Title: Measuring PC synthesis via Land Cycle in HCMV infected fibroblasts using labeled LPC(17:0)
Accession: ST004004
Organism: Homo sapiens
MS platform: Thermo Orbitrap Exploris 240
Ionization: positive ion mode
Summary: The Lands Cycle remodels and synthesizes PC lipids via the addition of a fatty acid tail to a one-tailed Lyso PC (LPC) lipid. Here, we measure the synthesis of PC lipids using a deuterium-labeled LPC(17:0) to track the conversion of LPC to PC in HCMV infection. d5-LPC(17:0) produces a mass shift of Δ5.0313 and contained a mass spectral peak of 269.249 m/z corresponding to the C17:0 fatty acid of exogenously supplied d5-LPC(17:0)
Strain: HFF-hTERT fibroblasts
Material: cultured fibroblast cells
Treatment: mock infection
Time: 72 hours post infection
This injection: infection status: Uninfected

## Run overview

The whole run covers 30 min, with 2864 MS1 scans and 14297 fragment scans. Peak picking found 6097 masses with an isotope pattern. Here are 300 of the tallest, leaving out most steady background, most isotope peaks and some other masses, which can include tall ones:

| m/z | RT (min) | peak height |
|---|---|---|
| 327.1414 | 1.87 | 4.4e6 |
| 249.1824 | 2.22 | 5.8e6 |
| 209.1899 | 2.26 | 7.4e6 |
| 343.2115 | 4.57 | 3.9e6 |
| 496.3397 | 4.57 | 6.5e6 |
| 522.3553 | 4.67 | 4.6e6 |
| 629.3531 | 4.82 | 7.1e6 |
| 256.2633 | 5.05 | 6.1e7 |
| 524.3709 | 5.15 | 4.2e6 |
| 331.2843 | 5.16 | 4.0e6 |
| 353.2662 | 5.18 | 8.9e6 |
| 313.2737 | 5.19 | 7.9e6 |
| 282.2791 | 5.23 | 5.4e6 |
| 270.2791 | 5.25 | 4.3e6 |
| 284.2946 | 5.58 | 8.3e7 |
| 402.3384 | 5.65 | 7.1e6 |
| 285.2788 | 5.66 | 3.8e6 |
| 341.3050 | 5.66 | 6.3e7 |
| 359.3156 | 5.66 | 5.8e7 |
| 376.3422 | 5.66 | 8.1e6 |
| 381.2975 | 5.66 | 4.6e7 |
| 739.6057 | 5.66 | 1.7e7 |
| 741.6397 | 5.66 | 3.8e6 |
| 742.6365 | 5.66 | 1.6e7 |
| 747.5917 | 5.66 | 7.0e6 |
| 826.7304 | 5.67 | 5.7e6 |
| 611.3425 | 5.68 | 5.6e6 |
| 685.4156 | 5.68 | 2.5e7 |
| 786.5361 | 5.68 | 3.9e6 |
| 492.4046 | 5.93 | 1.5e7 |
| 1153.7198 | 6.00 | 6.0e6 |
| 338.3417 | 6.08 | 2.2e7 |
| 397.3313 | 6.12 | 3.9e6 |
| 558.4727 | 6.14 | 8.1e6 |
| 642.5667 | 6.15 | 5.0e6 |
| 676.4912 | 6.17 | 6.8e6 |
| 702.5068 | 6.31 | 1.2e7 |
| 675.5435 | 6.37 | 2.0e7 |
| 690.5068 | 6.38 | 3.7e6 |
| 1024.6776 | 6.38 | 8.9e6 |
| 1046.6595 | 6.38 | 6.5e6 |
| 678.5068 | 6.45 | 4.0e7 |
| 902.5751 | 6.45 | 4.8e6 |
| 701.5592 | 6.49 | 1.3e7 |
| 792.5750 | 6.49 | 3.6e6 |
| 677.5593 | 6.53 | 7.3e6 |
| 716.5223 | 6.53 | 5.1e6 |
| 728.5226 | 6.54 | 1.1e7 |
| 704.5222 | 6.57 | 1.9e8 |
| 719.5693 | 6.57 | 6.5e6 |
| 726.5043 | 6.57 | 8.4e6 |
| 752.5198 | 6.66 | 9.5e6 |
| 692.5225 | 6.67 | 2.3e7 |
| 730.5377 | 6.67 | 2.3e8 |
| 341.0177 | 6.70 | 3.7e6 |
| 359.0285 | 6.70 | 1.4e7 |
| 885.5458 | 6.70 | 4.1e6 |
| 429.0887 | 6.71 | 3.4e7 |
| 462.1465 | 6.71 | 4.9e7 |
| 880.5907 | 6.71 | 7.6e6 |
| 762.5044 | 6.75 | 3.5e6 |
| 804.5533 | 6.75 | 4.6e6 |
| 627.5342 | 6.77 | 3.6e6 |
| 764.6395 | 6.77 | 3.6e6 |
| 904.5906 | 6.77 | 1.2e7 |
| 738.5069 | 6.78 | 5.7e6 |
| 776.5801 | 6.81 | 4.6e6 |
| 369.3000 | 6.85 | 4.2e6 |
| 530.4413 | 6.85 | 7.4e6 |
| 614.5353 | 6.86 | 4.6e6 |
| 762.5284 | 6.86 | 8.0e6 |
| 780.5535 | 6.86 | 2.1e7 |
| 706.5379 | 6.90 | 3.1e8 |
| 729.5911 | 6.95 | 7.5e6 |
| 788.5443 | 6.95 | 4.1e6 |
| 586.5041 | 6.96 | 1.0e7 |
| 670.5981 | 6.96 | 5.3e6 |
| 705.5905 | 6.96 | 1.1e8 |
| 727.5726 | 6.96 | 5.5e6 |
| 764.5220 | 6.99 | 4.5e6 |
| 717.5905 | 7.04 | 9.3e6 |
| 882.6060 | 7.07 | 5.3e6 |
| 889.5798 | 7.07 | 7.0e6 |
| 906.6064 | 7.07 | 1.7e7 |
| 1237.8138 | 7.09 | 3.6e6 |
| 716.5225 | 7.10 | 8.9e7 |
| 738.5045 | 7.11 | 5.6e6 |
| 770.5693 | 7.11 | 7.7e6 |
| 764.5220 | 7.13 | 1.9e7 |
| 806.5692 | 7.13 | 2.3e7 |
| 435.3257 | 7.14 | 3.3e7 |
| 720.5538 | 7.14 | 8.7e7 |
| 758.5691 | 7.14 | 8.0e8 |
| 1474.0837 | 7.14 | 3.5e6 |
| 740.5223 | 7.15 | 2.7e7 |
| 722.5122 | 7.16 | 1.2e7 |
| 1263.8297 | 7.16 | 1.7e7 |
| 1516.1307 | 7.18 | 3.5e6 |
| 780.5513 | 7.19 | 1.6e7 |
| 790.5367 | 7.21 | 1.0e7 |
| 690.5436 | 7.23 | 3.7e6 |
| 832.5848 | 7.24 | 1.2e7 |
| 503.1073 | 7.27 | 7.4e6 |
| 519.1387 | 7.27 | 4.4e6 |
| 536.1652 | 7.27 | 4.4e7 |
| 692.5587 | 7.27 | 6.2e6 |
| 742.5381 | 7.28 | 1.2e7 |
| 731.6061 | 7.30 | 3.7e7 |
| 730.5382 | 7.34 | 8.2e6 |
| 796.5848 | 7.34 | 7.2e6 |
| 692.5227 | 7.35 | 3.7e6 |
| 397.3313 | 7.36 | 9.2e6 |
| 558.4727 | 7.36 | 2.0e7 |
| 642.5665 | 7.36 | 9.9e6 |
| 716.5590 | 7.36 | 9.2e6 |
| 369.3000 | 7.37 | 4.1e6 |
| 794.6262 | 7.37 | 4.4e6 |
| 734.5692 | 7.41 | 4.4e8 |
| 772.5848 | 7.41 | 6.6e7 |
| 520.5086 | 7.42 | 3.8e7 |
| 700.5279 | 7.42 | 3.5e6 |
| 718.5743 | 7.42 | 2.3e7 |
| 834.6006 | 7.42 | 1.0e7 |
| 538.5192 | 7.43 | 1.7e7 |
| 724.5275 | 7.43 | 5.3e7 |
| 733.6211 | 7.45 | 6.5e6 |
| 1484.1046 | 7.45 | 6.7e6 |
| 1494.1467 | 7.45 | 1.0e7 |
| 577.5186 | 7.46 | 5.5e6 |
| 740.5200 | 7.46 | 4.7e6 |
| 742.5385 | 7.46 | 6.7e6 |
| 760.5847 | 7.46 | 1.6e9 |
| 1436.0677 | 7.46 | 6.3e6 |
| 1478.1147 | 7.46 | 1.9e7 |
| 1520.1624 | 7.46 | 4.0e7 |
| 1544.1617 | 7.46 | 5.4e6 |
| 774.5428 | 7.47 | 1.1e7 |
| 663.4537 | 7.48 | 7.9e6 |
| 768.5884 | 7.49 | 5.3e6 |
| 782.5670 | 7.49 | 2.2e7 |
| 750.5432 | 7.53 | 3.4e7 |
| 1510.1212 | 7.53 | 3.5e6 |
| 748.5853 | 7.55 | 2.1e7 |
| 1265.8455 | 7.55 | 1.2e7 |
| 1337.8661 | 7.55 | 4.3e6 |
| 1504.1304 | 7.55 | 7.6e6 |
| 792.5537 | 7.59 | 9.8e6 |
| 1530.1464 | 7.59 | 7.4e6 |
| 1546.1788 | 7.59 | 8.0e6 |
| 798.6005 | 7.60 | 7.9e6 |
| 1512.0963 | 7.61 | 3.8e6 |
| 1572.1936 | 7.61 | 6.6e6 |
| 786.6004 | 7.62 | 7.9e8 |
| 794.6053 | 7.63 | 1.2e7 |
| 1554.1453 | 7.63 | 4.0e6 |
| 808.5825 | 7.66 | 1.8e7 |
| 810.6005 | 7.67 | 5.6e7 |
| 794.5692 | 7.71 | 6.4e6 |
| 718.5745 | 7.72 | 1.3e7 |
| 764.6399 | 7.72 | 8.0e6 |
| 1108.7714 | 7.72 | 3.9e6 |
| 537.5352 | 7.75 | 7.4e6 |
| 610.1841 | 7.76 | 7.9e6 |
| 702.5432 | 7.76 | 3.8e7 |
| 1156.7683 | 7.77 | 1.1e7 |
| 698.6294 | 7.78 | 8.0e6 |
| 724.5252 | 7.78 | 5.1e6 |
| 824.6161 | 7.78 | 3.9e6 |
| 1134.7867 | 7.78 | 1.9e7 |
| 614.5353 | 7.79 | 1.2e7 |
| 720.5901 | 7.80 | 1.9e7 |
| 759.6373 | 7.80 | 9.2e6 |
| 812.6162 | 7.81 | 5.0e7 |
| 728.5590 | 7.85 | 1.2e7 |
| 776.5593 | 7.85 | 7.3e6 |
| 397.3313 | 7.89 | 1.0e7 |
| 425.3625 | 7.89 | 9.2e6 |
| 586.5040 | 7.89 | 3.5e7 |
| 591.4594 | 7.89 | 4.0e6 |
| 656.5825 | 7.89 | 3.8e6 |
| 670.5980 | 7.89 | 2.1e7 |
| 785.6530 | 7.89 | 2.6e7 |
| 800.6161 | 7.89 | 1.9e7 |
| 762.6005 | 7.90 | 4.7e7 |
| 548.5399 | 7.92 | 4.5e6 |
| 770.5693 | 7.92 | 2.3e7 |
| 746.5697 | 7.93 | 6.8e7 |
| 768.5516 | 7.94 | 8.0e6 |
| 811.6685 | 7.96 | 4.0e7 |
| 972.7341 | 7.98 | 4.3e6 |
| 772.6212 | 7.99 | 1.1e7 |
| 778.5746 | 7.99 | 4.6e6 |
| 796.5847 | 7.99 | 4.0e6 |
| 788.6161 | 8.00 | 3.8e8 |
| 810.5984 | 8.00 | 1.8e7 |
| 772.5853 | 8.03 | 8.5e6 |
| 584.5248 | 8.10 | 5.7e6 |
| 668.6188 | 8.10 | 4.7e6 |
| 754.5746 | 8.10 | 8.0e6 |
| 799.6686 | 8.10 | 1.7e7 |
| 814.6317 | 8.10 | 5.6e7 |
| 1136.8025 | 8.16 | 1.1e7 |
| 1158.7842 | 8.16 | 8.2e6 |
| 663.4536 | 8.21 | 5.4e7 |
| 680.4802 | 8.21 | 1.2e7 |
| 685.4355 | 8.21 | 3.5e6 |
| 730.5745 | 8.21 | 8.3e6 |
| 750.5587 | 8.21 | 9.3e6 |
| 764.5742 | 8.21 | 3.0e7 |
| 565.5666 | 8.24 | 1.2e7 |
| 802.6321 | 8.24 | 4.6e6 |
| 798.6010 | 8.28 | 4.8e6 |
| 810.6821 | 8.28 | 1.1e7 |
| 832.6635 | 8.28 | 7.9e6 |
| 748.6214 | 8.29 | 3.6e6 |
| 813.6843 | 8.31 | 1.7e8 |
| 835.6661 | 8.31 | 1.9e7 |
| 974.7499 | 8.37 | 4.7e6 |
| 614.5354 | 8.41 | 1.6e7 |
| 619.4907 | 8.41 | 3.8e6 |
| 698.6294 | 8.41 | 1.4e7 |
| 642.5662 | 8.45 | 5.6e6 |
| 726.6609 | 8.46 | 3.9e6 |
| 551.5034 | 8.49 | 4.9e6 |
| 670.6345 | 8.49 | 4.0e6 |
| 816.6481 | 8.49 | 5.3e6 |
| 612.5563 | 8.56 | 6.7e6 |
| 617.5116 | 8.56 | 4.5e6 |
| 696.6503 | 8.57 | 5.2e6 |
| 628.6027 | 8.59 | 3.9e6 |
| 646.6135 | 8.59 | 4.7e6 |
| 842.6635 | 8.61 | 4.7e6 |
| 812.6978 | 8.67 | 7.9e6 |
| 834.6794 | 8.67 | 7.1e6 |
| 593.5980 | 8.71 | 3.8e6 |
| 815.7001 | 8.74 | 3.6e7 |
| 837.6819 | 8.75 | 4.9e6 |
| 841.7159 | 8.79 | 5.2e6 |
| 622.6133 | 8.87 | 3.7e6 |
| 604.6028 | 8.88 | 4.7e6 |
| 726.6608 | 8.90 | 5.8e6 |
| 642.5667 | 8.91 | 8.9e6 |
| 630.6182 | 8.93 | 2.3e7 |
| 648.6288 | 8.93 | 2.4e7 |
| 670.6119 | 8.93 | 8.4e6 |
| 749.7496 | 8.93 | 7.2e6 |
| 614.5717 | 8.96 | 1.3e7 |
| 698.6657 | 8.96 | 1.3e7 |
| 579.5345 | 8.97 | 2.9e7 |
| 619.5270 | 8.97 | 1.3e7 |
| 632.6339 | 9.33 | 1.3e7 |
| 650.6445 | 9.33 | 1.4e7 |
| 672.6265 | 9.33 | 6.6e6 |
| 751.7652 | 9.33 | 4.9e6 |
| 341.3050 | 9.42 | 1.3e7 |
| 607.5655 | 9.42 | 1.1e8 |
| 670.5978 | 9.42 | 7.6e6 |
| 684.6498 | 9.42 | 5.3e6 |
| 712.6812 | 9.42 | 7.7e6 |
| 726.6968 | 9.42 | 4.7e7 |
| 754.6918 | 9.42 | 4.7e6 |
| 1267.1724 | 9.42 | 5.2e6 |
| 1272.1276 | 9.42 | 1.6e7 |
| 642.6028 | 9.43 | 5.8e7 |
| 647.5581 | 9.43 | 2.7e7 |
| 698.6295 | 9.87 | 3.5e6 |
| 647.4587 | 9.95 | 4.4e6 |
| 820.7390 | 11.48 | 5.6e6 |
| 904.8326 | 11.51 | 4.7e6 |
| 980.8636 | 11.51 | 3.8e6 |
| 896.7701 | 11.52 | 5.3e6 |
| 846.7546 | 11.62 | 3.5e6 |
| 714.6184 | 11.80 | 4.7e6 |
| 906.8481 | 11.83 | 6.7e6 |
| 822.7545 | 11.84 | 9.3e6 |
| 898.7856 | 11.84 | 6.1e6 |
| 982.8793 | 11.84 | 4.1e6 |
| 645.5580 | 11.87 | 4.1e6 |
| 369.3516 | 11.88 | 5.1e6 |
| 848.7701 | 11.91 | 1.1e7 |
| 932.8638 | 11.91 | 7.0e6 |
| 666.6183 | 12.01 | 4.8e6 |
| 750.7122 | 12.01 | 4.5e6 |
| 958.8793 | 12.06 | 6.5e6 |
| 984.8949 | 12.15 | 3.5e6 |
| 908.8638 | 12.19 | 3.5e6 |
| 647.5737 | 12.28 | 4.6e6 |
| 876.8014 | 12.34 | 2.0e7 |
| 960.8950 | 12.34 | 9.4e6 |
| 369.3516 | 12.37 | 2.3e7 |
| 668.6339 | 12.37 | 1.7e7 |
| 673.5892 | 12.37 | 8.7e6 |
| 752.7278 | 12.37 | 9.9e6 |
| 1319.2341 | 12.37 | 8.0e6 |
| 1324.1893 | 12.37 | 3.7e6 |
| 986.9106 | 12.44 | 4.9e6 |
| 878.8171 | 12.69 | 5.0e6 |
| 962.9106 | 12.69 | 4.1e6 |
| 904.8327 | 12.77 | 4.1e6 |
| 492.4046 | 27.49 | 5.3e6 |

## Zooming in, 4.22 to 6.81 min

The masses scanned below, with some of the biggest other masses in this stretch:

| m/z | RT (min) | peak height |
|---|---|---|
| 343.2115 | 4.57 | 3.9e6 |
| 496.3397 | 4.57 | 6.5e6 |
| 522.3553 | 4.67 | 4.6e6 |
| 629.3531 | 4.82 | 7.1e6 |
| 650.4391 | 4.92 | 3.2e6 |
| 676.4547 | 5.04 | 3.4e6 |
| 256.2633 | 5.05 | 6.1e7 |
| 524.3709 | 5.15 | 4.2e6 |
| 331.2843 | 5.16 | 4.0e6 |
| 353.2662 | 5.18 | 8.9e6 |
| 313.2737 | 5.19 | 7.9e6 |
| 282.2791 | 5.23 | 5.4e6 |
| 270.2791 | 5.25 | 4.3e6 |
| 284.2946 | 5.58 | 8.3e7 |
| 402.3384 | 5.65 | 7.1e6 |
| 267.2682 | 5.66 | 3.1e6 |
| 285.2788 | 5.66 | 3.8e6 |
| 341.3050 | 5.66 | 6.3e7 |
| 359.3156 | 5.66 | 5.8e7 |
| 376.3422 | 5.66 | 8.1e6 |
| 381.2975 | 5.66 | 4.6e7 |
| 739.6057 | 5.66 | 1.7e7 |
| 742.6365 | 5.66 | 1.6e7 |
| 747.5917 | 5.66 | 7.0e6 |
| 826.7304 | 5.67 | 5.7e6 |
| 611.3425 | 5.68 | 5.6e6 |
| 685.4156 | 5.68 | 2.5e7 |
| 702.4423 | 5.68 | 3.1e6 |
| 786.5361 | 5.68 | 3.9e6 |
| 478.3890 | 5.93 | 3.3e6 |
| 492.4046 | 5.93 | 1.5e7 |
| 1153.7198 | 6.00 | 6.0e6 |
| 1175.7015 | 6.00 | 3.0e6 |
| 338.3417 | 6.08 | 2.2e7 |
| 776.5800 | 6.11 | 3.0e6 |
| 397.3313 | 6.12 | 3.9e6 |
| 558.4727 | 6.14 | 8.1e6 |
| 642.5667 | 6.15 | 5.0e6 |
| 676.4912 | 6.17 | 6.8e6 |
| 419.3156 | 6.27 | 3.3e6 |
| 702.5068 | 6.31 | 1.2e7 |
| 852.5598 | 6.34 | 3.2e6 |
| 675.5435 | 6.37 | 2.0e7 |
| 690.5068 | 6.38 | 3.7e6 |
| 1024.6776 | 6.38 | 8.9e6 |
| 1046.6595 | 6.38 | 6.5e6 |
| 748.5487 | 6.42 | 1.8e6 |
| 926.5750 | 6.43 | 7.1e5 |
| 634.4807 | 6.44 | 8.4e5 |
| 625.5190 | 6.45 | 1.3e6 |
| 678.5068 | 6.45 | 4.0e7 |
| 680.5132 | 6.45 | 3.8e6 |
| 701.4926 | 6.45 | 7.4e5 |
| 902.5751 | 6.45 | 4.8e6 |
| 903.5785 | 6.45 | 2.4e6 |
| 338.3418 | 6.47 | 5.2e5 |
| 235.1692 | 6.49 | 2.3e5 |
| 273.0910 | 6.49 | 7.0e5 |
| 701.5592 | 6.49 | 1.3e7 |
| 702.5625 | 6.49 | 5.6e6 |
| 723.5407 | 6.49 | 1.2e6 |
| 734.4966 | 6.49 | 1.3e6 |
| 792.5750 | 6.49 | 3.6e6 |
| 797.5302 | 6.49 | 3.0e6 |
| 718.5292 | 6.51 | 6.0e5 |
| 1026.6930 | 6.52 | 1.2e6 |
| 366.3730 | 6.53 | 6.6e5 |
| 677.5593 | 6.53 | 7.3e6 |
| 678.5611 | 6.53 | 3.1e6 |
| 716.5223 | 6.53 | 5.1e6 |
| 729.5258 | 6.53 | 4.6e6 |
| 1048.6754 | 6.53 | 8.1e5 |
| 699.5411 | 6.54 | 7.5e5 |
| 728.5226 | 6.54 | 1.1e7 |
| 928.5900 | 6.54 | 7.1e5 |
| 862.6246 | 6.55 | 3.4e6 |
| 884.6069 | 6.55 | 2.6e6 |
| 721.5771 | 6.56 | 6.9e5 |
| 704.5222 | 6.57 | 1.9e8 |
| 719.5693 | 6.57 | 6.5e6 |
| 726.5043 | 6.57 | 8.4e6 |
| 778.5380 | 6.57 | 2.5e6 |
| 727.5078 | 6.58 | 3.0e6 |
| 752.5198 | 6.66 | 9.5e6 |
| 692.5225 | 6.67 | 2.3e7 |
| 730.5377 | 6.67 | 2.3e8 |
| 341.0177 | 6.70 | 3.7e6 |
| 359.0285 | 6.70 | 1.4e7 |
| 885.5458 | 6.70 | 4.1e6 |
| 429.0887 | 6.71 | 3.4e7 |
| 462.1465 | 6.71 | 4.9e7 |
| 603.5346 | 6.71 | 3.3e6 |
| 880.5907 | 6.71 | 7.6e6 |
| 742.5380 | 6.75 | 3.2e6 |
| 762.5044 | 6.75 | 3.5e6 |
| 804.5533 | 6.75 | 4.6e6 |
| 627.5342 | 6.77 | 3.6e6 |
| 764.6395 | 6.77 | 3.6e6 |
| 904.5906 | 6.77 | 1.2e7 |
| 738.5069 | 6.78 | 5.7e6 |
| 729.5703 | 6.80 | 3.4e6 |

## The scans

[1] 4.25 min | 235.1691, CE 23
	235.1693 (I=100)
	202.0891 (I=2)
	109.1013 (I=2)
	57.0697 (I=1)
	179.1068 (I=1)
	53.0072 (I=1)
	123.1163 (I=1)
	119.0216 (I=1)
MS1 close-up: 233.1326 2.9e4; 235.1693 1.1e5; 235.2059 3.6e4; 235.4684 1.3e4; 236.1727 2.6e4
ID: Ion formula probably C15H23O2+.
Chance of each structure for C15H22O2 [M+H]+:
  3,5-Di-tert-butylsalicylaldehyde, CC(C)(C)c1cc(C=O)c(O)c(C(C)(C)C)c1 (24%)
  p-Hydroxynonanophenone, CCCCCCCCC(=O)c1ccc(O)cc1 (7%)
  3,5-Ditert-butyl-4-hydroxybenzaldehyde, CC(C)(C)c1cc(C=O)cc(C(C)(C)C)c1O (6%)
  something else (63%)
Peak assignments:
  m/z 57.0697 C4H9+
  m/z 109.1013 C8H13+
  m/z 123.1163 C9H15+
  m/z 179.1068 C11H15O2+ (C4H8 lost)
  m/z 235.1693 C15H23O2+ precursor

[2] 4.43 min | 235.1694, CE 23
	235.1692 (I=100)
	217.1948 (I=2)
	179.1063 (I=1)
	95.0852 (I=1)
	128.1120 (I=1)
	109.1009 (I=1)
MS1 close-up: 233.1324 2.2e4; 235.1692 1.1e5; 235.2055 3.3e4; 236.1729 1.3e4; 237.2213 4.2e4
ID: Ion formula probably C15H23O2+.
Peak assignments:
  m/z 95.0852 C7H11+
  m/z 109.1009 C8H13+
  m/z 179.1063 C11H15O2+ (C4H8 lost)
  m/z 235.1692 C15H23O2+ precursor

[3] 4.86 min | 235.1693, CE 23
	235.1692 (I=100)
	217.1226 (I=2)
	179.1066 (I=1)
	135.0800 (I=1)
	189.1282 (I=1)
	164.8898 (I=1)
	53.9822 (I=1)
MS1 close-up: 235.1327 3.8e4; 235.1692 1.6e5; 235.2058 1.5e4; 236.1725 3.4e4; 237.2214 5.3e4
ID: Ion formula probably C15H23O2+.
Chance of each structure for C15H22O2 [M+H]+:
  Petasol, C=C(C)C1CC2(C)C(=CC1=O)CCC(O)C2C (20%)
  something else (80%)
Peak assignments:
  m/z 135.0800 C9H11O+
  m/z 179.1066 C11H15O2+ (C4H8 lost)
  m/z 189.1282 C13H17O+ (C2H6O lost)
  m/z 235.1692 C15H23O2+ precursor

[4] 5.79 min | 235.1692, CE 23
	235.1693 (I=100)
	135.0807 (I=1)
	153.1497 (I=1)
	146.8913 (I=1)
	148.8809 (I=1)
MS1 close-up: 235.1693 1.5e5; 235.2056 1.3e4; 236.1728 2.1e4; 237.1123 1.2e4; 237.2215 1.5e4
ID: Ion formula probably C15H23O2+.

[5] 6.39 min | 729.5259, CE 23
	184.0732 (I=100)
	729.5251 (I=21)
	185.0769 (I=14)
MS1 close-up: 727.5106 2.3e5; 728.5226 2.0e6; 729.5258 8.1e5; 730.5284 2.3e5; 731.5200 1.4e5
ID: Lipid PC 32:3 (C40H74NO8P, [M+H]+); chains and positions are not fixed. The selected precursor is its M+1 isotope peak.

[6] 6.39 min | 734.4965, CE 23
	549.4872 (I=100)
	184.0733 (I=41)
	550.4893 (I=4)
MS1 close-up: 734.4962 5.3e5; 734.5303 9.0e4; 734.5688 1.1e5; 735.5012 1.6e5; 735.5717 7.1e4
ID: [M+H]+ of PS 32:1, C38H72NO10P (rule-based lipid annotation).
Peak assignments:
  m/z 549.4872 C35H65O4+

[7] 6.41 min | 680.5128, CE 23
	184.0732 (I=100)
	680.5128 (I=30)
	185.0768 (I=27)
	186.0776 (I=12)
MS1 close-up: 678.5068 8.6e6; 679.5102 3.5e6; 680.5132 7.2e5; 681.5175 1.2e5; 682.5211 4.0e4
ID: Probably PC 28:0, C36H72NO8P, as [M+H]+. The selected precursor is its M+2 isotope peak.

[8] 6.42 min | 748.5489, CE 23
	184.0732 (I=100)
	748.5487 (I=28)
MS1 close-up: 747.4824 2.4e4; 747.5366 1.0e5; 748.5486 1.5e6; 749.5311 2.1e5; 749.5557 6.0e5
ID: C40H79NO9P+; most likely C40H78NO9P as [M+H]+. No structure assigned. A better scan would help confirm this.
Peak assignments:
  m/z 184.0732 C5H15NO4P+
  m/z 748.5487 C40H79NO9P+ precursor

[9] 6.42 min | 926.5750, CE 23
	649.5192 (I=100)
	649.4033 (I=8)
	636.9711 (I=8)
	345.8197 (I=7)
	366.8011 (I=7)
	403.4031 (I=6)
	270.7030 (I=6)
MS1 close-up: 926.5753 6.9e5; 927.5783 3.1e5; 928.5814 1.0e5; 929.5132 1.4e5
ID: Fragments are those of a phosphatidylinositol. Mass fits PI 40:7, C49H81O13P, as [M+NH4]+.
Peak assignments:
  m/z 649.5192 C43H69O4+

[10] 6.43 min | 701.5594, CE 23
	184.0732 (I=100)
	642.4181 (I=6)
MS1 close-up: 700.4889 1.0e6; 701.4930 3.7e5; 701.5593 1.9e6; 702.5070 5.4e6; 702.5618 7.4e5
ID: Lipid SM 34:2;O2 (C39H77N2O6P, [M+H]+); chains and positions are not fixed.
Peak assignments:
  m/z 184.0732 C5H15NO4P+

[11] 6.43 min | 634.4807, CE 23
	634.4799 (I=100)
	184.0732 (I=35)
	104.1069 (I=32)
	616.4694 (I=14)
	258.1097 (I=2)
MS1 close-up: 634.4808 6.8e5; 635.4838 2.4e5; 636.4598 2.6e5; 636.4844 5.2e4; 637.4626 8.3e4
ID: C34H69NO7P+; most likely C34H68NO7P as [M+H]+. No structure assigned.
Peak assignments:
  m/z 104.1069 C5H14NO+
  m/z 184.0732 C5H15NO4P+
  m/z 258.1097 C8H21NO6P+
  m/z 616.4694 C34H67NO6P+ (H2O lost)
  m/z 634.4799 C34H69NO7P+ precursor

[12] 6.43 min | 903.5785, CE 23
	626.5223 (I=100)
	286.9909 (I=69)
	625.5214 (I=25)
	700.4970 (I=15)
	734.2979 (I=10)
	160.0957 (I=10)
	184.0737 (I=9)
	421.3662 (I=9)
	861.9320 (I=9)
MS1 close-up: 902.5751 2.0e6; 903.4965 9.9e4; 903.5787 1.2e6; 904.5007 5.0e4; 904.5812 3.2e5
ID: The ion is C47H85NO13P+. The selected precursor is its M+1 isotope peak.

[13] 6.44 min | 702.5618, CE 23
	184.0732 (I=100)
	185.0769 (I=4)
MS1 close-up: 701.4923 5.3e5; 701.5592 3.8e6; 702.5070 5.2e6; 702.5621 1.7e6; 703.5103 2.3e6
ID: Lipid SM 34:2;O2 (C39H77N2O6P, [M+H]+); chains and positions are not fixed. The selected precursor is its M+1 isotope peak. The spectrum may be mixed.

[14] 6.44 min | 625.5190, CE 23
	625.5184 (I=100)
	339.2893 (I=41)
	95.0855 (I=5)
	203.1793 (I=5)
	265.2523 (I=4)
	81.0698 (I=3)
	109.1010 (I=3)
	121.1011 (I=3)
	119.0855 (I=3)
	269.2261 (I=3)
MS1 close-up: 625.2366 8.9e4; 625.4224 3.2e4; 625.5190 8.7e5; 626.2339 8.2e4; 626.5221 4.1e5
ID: The ion is C41H69O4+. Likely class: Glycerolipids.
Peak assignments:
  m/z 81.0698 C6H9+
  m/z 95.0855 C7H11+
  m/z 109.1010 C8H13+
  m/z 119.0855 C9H11+
  m/z 121.1011 C9H13+
  m/z 203.1793 C15H23+
  m/z 265.2523 C18H33O+
  m/z 269.2261 C20H29+
  m/z 339.2893 C21H39O3+
  m/z 625.5184 C41H69O4+ precursor

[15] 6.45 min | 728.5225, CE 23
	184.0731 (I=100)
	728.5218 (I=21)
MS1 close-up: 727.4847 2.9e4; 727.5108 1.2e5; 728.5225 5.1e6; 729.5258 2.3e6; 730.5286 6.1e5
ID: Lipid PC 32:3 (C40H74NO8P, [M+H]+); chains and positions are not fixed. A better scan would help confirm this.
Peak assignments:
  m/z 184.0731 C5H15NO4P+
  m/z 728.5218 C40H75NO8P+ precursor

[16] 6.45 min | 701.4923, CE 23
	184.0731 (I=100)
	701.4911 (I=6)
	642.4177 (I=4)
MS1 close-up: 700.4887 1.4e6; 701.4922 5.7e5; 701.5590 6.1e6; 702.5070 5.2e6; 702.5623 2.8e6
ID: Ion formula probably C36H72NNaO8P+. The selected precursor is its M+1 isotope peak. The spectrum may be mixed.

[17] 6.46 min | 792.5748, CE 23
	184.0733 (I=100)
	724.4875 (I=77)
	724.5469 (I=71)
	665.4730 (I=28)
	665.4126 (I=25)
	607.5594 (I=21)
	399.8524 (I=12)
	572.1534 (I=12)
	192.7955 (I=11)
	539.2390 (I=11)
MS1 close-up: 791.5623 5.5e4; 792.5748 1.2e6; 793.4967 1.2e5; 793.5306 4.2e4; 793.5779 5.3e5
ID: A weak lead: PS 36:0, C42H82NO10P, [M+H]+.
Peak assignments:
  m/z 184.0733 C5H15NO4P+
  m/z 665.4730 C35H70O9P+
  m/z 724.5469 C38H79NO9P+ (C4H4O lost)

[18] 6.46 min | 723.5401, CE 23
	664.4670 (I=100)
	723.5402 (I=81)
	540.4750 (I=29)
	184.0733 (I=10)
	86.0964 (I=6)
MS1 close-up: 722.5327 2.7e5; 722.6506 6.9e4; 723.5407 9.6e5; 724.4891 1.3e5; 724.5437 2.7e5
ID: Elutes with scan 10, and together they fit one molecule, C39H77N2O6P, as [M+H]+ there and [M+Na]+ here. A weak lead: SM 34:2;O2, C39H77N2O6P, [M+Na]+.
Peak assignments:
  m/z 86.0964 C5H12N+
  m/z 540.4750 C34H63NNaO2+
  m/z 664.4670 C36H68NNaO6P+ (C3H9N lost)
  m/z 723.5402 C39H77N2NaO6P+ precursor

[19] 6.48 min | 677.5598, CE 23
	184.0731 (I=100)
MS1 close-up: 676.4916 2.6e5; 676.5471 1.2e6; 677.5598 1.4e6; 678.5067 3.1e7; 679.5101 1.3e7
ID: Probably SM 32:0;O2, C37H77N2O6P, as [M+H]+.
Peak assignments:
  m/z 184.0731 C5H15NO4P+

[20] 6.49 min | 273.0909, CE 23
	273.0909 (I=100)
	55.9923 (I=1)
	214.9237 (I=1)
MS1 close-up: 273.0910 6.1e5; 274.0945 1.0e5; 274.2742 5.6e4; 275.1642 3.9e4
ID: Ion formula probably C19H13O2+. A better scan would help confirm this.

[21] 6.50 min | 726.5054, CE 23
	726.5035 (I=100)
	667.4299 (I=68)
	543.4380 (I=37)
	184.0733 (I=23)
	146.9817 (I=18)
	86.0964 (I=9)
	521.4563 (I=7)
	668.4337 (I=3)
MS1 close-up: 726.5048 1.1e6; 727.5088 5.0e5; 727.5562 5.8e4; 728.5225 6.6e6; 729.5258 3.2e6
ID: The ion is C38H74NNaO8P+.
Peak assignments:
  m/z 86.0964 C5H12N+
  m/z 146.9817 C2H5NaO4P+
  m/z 521.4563 C33H61O4+
  m/z 543.4380 C33H60NaO4+
  m/z 667.4299 C35H65NaO8P+ (C3H9N lost)
  m/z 726.5035 C38H74NNaO8P+ precursor

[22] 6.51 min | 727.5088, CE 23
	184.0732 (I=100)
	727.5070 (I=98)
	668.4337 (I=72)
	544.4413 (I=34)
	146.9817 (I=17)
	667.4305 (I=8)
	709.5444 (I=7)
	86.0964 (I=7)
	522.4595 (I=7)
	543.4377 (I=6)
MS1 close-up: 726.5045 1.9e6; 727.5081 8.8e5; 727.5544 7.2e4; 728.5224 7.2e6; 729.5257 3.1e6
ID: The ion is C38H74NNaO8P+. The selected precursor is its M+1 isotope peak.

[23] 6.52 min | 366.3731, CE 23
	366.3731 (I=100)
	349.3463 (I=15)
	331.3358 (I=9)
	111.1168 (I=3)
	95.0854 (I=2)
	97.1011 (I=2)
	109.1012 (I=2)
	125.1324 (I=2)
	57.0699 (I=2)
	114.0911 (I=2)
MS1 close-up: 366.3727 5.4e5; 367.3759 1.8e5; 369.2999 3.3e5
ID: A weak lead: FA 24:1 amide, C24H47NO, [M+H]+.
Peak assignments:
  m/z 57.0699 C4H9+
  m/z 95.0854 C7H11+
  m/z 97.1011 C7H13+
  m/z 109.1012 C8H13+
  m/z 111.1168 C8H15+
  m/z 114.0911 C6H12NO+
  m/z 125.1324 C9H17+
  m/z 331.3358 C24H43+ (H2O + NH3 lost)
  m/z 349.3463 C24H45O+ (NH3 lost)
  m/z 366.3731 C24H48NO+ precursor

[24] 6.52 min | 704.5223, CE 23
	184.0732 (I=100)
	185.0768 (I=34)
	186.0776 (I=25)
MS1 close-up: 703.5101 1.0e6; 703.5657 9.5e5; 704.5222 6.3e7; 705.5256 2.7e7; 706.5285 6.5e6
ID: Lipid PC 30:1 (C38H74NO8P, [M+H]+); chains and positions are not fixed. Another ion of the same compound would help confirm this.
Peak assignments:
  m/z 184.0732 C5H15NO4P+

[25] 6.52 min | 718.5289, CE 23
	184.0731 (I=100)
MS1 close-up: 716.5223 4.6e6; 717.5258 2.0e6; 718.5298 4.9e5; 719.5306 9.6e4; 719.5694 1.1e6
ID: Ion formula probably C39H75NO8P+.

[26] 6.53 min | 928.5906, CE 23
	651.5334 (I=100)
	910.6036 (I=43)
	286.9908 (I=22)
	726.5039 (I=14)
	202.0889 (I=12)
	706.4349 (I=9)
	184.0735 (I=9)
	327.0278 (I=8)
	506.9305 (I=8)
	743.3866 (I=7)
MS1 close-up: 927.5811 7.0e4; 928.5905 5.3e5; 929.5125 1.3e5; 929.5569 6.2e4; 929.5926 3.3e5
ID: Ion formula probably C49H87NO13P+.
Peak assignments:
  m/z 184.0735 C5H15NO4P+
  m/z 286.9908 C9H5NO10+•

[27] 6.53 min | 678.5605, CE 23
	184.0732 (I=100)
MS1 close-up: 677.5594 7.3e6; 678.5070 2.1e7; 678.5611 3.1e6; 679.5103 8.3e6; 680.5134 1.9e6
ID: Probably SM 32:0;O2, C37H77N2O6P, as [M+H]+. The selected precursor is its M+1 isotope peak. The spectrum may be mixed.

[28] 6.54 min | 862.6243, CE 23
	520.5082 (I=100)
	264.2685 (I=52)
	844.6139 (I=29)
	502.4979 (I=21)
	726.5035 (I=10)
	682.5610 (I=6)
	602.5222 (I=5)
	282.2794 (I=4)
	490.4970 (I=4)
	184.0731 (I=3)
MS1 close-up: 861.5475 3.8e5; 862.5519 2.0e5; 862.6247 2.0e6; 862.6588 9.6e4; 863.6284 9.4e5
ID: C46H87NO13, seen as [M+H]+: Hex2Cer 18:1;O2/16:0. Compound class: dihexosylceramide.
Peak assignments:
  m/z 264.2685 C18H34N+
  m/z 282.2794 C18H36NO+
  m/z 490.4970 C33H64NO+
  m/z 502.4979 C34H64NO+
  m/z 520.5082 C34H66NO2+
  m/z 682.5610 C40H76NO7+

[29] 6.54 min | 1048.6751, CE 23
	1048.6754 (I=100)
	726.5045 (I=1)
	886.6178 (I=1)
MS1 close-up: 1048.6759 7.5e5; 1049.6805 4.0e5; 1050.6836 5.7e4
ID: Ion formula probably C52H99NNaO18+. Another ion of the same compound would help confirm this.

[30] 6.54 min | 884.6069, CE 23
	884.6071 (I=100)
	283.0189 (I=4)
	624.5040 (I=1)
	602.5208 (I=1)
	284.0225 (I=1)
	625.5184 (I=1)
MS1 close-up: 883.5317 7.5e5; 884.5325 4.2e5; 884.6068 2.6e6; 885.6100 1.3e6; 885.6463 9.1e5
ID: Comes out with scan 28, and the two masses fit one molecule, C46H87NO13, as [M+H]+ there and [M+Na]+ here. So this ion is probably C46H87NNaO13+.

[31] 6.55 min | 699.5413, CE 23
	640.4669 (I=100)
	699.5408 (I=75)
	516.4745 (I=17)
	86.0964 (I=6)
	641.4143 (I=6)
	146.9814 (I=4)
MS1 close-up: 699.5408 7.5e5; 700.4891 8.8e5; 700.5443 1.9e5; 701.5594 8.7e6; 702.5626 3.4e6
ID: Elutes with scan 19, and the two masses fit one molecule, C37H77N2O6P, as [M+H]+ there and [M+Na]+ here. The ion is then C37H77N2NaO6P+.
Peak assignments:
  m/z 86.0964 C5H12N+
  m/z 146.9814 C2H5NaO4P+
  m/z 516.4745 C32H63NNaO2+
  m/z 640.4669 C34H68NNaO6P+ (C3H9N lost)
  m/z 699.5408 C37H77N2NaO6P+ precursor

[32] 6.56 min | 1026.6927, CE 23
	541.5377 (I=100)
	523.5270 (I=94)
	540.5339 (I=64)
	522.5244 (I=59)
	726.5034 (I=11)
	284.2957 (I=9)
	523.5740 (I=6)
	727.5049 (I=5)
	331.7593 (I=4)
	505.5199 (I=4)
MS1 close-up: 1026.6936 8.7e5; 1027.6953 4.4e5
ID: Ion formula probably C52H100NO18+. Some main peaks are unassigned, so the spectrum may be mixed.

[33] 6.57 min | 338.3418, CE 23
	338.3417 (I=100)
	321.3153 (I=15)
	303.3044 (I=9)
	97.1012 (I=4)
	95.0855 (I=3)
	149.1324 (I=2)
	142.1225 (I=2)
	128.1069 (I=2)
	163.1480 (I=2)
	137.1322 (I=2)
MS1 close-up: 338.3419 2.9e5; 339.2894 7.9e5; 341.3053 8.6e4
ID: C22H44NO+; most likely C22H43NO as [M+H]+. No structure assigned. Likely class: Fatty Acyls.
Peak assignments:
  m/z 95.0855 C7H11+
  m/z 97.1012 C7H13+
  m/z 128.1069 C7H14NO+
  m/z 137.1322 C10H17+
  m/z 142.1225 C8H16NO+
  m/z 149.1324 C11H17+
  m/z 163.1480 C12H19+
  m/z 303.3044 C22H39+ (H2O + NH3 lost)
  m/z 321.3153 C22H41O+ (NH3 lost)
  m/z 338.3417 C22H44NO+ precursor

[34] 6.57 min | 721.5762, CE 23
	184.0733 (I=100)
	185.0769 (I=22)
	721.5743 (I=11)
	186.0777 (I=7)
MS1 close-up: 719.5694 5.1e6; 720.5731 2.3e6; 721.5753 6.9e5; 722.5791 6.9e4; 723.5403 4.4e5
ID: Probably SM 34:1;O3, C39H79N2O7P, as [M+H]+. The selected precursor is its M+2 isotope peak.

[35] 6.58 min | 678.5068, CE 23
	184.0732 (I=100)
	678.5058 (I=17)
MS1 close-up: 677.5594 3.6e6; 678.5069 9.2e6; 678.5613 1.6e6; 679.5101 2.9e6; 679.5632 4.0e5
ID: Probably PC 28:0, C36H72NO8P, as [M+H]+.
Peak assignments:
  m/z 184.0732 C5H15NO4P+
  m/z 678.5058 C36H73NO8P+ precursor

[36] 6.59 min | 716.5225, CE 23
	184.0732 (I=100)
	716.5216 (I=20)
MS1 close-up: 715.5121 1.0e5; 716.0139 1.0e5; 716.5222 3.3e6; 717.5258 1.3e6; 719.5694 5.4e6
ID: C39H75NO8P+; most likely C39H74NO8P as [M+H]+. No structure assigned. Likely class: Glycerophospholipids. A better scan would help confirm this.
Peak assignments:
  m/z 184.0732 C5H15NO4P+
  m/z 716.5216 C39H75NO8P+ precursor

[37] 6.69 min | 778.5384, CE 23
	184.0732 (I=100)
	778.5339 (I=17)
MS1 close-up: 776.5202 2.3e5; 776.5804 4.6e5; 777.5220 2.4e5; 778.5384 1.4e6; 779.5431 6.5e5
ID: Level 3: PC 36:6 | C44H76NO8P | [M+H]+. Only the total of carbons and double bonds is known.
Peak assignments:
  m/z 184.0732 C5H15NO4P+
  m/z 778.5339 C44H77NO8P+ precursor

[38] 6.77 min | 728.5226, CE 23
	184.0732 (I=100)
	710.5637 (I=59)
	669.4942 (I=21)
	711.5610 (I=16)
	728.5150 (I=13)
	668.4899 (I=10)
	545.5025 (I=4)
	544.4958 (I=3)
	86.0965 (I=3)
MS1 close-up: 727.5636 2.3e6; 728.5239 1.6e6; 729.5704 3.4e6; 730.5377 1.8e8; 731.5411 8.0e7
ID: [M+H]+ of PC 32:3, C40H74NO8P (rule-based lipid annotation).
Peak assignments:
  m/z 184.0732 C5H15NO4P+
  m/z 728.5150 C40H75NO8P+ precursor

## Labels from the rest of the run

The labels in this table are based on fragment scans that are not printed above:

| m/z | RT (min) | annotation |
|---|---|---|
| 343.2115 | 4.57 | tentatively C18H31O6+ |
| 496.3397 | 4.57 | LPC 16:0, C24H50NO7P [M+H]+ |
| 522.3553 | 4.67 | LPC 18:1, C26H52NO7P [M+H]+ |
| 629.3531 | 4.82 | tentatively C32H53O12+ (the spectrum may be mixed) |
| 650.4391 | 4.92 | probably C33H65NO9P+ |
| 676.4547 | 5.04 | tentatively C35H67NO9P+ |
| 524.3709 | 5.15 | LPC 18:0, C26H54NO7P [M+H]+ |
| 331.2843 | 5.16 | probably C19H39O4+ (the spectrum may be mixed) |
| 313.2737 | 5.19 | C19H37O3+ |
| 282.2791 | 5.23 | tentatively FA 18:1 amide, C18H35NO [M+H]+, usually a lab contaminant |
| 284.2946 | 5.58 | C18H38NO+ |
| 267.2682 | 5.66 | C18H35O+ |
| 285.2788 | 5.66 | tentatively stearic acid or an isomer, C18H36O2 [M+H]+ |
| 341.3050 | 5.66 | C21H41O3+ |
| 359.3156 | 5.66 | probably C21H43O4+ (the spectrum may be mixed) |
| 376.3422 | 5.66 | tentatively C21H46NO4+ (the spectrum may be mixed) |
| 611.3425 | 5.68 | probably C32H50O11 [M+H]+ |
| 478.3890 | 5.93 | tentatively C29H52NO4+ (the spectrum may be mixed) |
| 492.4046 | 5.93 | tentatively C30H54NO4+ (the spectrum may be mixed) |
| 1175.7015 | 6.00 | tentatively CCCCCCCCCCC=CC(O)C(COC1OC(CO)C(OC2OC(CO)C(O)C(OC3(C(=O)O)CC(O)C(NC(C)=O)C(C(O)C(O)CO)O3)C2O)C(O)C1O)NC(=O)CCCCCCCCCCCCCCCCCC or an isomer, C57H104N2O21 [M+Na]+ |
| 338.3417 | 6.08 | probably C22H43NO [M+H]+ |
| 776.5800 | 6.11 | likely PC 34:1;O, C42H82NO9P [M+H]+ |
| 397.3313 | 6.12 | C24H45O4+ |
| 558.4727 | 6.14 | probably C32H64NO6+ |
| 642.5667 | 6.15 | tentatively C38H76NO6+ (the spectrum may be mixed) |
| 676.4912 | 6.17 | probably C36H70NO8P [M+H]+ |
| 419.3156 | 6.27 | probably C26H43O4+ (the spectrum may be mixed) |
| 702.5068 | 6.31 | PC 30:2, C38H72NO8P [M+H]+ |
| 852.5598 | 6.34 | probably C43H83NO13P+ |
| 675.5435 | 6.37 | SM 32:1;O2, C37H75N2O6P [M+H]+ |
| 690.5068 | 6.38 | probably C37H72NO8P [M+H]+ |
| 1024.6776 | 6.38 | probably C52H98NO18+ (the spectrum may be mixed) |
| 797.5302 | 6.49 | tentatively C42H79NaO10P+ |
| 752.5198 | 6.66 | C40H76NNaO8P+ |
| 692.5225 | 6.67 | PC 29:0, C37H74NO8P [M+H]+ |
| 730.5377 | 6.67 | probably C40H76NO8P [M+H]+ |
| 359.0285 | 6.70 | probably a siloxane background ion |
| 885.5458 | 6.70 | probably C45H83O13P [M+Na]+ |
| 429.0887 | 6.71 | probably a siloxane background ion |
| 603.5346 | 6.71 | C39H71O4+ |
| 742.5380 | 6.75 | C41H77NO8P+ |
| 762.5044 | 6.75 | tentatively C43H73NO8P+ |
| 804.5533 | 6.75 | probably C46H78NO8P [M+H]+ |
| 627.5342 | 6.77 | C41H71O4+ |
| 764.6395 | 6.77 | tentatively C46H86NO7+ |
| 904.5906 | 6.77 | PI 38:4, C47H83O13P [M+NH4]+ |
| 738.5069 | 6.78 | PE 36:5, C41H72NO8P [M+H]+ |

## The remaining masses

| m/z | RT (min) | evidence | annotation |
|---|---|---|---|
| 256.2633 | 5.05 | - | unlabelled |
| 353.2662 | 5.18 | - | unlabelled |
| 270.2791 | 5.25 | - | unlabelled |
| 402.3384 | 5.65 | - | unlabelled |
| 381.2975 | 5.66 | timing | probably [M+Na]+ of the molecule that gives 359.3156 (C21H42O4) |
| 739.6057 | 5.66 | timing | probably [2M+Na]+ of the molecule that gives 359.3156 (C21H42O4) |
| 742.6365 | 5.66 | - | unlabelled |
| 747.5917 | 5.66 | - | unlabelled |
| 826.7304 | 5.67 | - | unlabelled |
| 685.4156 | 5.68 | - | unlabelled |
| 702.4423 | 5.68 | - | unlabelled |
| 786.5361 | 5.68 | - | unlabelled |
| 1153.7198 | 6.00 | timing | probably [M+H]+ of the molecule that gives 1175.7015 (C57H104N2O21) |
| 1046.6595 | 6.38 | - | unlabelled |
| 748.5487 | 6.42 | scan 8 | probably C40H78NO9P [M+H]+ |
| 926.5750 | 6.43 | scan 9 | PI 40:7, C49H81O13P [M+NH4]+ |
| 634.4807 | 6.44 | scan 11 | probably C34H68NO7P [M+H]+ |
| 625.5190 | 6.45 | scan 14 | C41H69O4+ |
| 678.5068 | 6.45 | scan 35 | likely PC 28:0, C36H72NO8P [M+H]+ |
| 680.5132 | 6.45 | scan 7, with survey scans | probably an isotope peak of 678.5068 |
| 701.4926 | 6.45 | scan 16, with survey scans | probably an isotope peak of 700.4888 |
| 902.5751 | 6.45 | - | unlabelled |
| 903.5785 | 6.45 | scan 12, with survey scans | probably an isotope peak of 902.5751 |
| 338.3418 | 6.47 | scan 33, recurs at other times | probably C22H43NO [M+H]+ (perhaps background, or a peak's tail) |
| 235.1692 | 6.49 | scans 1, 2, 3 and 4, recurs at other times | tentatively C15H23O2+ (perhaps background, or a peak's tail) |
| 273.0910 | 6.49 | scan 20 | tentatively C19H13O2+ |
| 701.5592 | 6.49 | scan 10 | SM 34:2;O2, C39H77N2O6P [M+H]+ |
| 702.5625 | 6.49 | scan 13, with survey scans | probably an isotope peak of 701.5592 |
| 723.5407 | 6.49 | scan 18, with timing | probably [M+Na]+ of the molecule that gives 701.5592 (SM 34:2;O2) |
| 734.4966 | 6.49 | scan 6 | PS 32:1, C38H72NO10P [M+H]+ |
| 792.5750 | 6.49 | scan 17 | tentatively PS 36:0, C42H82NO10P [M+H]+ |
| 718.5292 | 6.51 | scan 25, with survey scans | probably an isotope peak of 716.5223 |
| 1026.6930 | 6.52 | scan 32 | tentatively C52H100NO18+ (the spectrum may be mixed) |
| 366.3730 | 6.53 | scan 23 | tentatively FA 24:1 amide, C24H47NO [M+H]+, usually a lab contaminant |
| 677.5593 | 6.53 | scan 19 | likely SM 32:0;O2, C37H77N2O6P [M+H]+ |
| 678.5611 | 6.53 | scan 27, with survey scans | probably an isotope peak of 677.5593 |
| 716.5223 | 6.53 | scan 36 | probably C39H74NO8P [M+H]+ |
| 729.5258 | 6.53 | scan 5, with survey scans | probably an isotope peak of 728.5226 |
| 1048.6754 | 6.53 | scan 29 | tentatively C52H99NNaO18+ |
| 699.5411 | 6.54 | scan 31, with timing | probably [M+Na]+ of the molecule that gives 677.5593 (likely SM 32:0;O2) |
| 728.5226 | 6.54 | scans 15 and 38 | likely PC 32:3, C40H74NO8P [M+H]+ |
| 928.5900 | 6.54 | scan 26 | tentatively C49H87NO13P+ |
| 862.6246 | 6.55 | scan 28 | putatively Hex2Cer 18:1;O2/16:0, C46H87NO13 [M+H]+ |
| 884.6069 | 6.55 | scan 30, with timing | probably [M+Na]+ of the molecule that gives 862.6246 (putatively Hex2Cer 18:1;O2/16:0) |
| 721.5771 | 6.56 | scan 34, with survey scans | probably an isotope peak of 719.5693 |
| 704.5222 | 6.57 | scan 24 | likely PC 30:1, C38H74NO8P [M+H]+ |
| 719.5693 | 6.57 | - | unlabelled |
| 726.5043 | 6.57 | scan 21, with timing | probably [M+Na]+ of the molecule that gives 704.5222 (likely PC 30:1) |
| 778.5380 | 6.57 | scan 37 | PC 36:6, C44H76NO8P [M+H]+ |
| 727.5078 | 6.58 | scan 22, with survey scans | probably an isotope peak of 726.5043 |
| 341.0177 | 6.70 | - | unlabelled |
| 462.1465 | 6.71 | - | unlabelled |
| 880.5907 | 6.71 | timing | probably [M+NH4]+ of the molecule that gives 885.5458 (C45H83O13P) |
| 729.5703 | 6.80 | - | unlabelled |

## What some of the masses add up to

- At 5.66 min, 3 masses probably come from one molecule, C21H42O4: 359.3156 [M+H]+, 381.2975 [M+Na]+ and 739.6057 [2M+Na]+.
- At 6.00 min, 2 masses probably come from one molecule, tentatively CCCCCCCCCCC=CC(O)C(COC1OC(CO)C(OC2OC(CO)C(O)C(OC3(C(=O)O)CC(O)C(NC(C)=O)C(C(O)C(O)CO)O3)C2O)C(O)C1O)NC(=O)CCCCCCCCCCCCCCCCCC or an isomer (C57H104N2O21): 1175.7015 [M+Na]+ and 1153.7198 [M+H]+.
- At 6.49 min, 2 masses probably come from one molecule, SM 34:2;O2 (C39H77N2O6P): 701.5592 [M+H]+ and 723.5407 [M+Na]+.
- At 6.53 min, 2 masses probably come from one molecule, likely SM 32:0;O2 (C37H77N2O6P): 677.5593 [M+H]+ and 699.5411 [M+Na]+.
- At 6.55 min, 2 masses probably come from one molecule, putatively Hex2Cer 18:1;O2/16:0 (C46H87NO13): 862.6246 [M+H]+ and 884.6069 [M+Na]+.
- At 6.57 min, 2 masses probably come from one molecule, likely PC 30:1 (C38H74NO8P): 704.5222 [M+H]+ and 726.5043 [M+Na]+.
- At 6.70 min, 2 masses probably come from one molecule, C45H83O13P: 885.5458 [M+Na]+ and 880.5907 [M+NH4]+.